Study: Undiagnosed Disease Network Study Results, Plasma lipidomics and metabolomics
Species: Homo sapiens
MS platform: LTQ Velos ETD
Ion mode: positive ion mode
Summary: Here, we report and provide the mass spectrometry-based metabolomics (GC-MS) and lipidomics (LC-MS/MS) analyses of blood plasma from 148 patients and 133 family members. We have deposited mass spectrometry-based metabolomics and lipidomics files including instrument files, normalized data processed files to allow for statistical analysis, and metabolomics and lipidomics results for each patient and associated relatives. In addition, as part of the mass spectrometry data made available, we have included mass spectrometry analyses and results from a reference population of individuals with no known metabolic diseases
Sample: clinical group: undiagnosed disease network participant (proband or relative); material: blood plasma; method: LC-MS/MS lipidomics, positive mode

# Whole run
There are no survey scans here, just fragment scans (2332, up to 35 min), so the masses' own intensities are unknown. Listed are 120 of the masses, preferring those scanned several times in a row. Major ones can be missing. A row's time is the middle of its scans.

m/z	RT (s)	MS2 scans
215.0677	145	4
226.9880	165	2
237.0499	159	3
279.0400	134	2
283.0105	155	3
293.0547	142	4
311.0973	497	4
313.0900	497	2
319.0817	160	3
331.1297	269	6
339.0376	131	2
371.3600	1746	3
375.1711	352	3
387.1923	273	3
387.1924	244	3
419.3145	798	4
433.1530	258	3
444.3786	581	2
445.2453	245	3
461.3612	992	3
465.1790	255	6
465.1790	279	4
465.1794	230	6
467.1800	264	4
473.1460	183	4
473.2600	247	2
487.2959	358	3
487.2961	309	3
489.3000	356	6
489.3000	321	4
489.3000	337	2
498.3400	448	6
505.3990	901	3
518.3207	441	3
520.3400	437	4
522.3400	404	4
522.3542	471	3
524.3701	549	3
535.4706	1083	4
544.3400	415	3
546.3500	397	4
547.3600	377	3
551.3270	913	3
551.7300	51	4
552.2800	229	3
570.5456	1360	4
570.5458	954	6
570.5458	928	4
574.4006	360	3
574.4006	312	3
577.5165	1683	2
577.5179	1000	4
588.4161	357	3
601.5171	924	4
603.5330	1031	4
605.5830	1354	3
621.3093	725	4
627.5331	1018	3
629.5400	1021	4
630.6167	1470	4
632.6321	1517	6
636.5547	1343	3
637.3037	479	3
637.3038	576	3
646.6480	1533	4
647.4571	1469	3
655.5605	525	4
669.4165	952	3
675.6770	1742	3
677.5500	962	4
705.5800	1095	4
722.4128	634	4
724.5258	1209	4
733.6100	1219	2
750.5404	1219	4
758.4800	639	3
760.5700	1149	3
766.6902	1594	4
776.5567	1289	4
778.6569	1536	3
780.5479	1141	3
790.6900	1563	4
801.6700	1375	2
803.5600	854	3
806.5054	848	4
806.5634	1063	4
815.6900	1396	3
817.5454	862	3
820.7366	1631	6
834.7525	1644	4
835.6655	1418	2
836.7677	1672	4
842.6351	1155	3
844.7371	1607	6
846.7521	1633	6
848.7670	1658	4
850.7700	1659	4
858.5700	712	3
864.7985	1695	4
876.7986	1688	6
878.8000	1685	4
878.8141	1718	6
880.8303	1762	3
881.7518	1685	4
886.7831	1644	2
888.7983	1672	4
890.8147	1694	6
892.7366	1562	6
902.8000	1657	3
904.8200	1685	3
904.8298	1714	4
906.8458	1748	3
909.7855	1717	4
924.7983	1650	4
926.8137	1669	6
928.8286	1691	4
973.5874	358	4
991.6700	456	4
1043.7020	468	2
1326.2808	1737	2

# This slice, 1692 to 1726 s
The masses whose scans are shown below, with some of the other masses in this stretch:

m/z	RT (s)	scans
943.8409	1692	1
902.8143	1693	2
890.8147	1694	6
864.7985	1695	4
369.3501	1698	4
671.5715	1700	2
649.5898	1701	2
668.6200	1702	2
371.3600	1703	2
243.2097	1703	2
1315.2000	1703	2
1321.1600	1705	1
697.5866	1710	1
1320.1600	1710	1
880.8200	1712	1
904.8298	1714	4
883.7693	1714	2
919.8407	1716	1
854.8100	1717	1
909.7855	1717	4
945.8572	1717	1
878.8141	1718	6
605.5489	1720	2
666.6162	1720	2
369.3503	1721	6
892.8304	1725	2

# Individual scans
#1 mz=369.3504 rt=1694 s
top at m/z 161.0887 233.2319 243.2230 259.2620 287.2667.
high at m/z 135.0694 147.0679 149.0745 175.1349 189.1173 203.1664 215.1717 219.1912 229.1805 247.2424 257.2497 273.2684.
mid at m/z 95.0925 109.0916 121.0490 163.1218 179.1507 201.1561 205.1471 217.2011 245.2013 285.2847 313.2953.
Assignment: The ion is C27H45+. A better scan would help confirm this. Some main peaks are unassigned, so the spectrum may be mixed.

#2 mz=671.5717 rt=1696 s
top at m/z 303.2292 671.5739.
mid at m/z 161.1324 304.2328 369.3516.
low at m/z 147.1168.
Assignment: Tentatively the lipid CE 18:2 (C45H76O2, [M+Na]+). Estimated probability 0.58.

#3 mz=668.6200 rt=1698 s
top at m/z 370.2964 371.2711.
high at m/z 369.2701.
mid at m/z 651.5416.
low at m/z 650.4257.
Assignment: Ion formula probably C41H82NO5+. A better scan would help confirm this. Some main peaks are unassigned, so the spectrum may be mixed.

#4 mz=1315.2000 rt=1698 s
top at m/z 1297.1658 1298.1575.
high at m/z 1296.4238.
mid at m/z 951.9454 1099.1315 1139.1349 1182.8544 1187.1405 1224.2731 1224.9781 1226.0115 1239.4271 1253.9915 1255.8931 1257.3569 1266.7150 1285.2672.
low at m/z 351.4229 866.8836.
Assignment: Ion formula probably C90H156NO4+. Another ion of the same compound would help confirm this.

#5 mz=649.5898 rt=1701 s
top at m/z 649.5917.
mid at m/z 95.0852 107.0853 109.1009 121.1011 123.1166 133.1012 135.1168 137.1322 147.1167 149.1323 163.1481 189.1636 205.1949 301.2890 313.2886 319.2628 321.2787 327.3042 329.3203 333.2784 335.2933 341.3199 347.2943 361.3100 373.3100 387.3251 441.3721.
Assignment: Appears at about the same time as scan 2, and together they fit one molecule, C45H76O2, as [M+Na]+ there and [M+H]+ here. Tentatively the lipid CE 18:2 (C45H76O2, [M+H]+). Estimated probability 0.51.

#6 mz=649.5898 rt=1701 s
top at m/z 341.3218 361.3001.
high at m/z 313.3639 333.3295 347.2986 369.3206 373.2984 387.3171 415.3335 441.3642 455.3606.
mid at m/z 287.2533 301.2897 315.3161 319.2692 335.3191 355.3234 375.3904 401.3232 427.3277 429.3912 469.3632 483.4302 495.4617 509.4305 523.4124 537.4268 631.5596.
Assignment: Appears at about the same time as scan 2, and the two masses fit one molecule, C45H76O2, as [M+Na]+ there and [M+H]+ here. The ion is then C45H77O2+.

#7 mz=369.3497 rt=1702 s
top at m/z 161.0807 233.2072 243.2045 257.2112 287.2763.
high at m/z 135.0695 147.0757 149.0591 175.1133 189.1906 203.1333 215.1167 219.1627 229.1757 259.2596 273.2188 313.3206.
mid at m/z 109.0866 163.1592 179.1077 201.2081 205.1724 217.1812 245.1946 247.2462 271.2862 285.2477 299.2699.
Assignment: The ion is C27H45+. A better scan would help confirm this. Some main peaks are unassigned, so the spectrum may be mixed.

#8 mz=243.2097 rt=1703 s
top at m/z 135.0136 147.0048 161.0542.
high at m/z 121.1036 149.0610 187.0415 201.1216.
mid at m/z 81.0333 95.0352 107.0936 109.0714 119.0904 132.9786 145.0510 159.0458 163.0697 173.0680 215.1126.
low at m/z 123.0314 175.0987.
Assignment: The ion is C18H27+. A better scan would help confirm this. Some main peaks are unassigned, so the spectrum may be mixed.

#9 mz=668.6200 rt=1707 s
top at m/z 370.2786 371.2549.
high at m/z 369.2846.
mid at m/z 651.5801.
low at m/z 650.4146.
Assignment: Ion formula probably C41H82NO5+. A better scan would help confirm this. Some main peaks are unassigned, so the spectrum may be mixed.

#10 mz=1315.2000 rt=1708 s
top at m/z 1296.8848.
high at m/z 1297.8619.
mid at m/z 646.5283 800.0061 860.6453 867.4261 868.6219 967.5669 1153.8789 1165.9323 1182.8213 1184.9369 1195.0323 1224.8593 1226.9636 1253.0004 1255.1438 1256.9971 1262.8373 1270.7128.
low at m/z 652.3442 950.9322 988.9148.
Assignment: Ion formula probably C90H156NO4+. Another ion of the same compound would help confirm this. Some main peaks are unassigned, so the spectrum may be mixed.

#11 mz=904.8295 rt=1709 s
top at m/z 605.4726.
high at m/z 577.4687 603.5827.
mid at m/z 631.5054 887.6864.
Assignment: Ion formula probably C57H110NO6+. Some main peaks are unassigned, so the spectrum may be mixed.

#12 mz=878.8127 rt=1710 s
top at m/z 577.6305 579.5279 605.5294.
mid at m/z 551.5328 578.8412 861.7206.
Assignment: Ion formula probably C55H108NO6+.

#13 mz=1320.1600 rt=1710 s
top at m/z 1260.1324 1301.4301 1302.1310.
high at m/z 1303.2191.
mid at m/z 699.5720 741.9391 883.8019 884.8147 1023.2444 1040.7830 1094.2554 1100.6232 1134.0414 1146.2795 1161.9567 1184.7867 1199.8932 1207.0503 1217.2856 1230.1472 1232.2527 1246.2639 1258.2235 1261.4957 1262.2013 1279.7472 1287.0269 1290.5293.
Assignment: Ion formula probably C90H152NaO4+. Another ion of the same compound would help confirm this.

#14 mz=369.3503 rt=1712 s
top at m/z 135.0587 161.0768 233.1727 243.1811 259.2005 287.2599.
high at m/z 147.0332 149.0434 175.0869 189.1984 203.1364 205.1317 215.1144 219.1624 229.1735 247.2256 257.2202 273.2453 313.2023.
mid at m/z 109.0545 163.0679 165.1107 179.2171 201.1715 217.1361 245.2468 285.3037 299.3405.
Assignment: The ion is C27H45+. A better scan would help confirm this. Some main peaks are unassigned, so the spectrum may be mixed.

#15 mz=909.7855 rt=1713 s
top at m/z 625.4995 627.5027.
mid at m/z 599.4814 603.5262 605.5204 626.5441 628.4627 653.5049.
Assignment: The ion is C57H106NaO6+. A better scan would help confirm this. Some main peaks are unassigned, so the spectrum may be mixed.

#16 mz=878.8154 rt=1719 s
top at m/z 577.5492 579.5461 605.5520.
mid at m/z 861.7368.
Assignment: Ion formula probably C55H108NO6+.

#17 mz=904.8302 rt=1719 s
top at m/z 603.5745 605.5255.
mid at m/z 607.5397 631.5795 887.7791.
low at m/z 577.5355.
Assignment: Ion formula probably C57H110NO6+. Some main peaks are unassigned, so the spectrum may be mixed.

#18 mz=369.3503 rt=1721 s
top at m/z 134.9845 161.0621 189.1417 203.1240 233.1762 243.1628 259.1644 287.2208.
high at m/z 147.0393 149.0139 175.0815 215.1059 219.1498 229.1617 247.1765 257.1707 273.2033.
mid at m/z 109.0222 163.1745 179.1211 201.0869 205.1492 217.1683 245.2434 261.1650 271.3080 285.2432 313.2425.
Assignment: The ion is C27H45+. A better scan would help confirm this. Some main peaks are unassigned, so the spectrum may be mixed.

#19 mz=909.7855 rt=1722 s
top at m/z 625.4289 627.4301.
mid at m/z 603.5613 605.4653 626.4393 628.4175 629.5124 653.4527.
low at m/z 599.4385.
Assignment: The ion is C57H106NaO6+. A better scan would help confirm this. Some main peaks are unassigned, so the spectrum may be mixed.

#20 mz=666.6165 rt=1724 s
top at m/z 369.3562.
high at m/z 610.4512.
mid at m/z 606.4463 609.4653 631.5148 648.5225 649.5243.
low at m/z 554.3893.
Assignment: Ion formula probably C45H80NO2+. Some main peaks are unassigned, so the spectrum may be mixed.

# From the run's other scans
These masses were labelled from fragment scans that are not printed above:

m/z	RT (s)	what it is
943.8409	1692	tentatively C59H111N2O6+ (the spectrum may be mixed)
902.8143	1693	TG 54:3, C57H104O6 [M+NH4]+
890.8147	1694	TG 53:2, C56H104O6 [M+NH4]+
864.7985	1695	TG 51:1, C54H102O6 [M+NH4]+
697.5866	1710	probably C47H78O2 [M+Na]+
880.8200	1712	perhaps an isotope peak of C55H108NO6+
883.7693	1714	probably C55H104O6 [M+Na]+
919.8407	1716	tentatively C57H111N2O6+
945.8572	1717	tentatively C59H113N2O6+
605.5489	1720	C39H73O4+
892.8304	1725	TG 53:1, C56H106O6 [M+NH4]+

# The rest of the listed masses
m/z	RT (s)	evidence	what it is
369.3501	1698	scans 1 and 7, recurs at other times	probably C27H45+ (the spectrum may be mixed) (perhaps background, or a peak's tail)
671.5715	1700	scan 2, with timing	probably [M+Na]+ of the molecule that gives 649.5898 (tentatively CE 18:2)
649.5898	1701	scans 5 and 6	tentatively CE 18:2, C45H76O2 [M+H]+
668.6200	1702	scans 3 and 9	tentatively C41H82NO5+ (the spectrum may be mixed)
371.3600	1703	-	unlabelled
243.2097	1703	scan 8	probably C18H27+ (the spectrum may be mixed)
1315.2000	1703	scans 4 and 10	tentatively C90H156NO4+
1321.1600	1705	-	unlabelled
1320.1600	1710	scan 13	tentatively C90H152NaO4+
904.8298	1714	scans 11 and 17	tentatively C57H110NO6+ (the spectrum may be mixed)
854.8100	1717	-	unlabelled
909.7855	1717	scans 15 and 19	probably C57H106NaO6+ (the spectrum may be mixed)
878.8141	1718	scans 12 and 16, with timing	probably [M+NH4]+ of the molecule that gives 883.7693 (C55H104O6)
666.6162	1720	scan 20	tentatively C45H80NO2+ (the spectrum may be mixed)
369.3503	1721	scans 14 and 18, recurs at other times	probably C27H45+ (the spectrum may be mixed) (perhaps background, or a peak's tail)

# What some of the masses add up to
- At 1701 s, 2 masses probably come from one molecule, tentatively CE 18:2 (C45H76O2): 649.5898 [M+H]+ and 671.5715 [M+Na]+.
- At 1714 s, 2 masses probably come from one molecule, C55H104O6: 883.7693 [M+Na]+ and 878.8141 [M+NH4]+.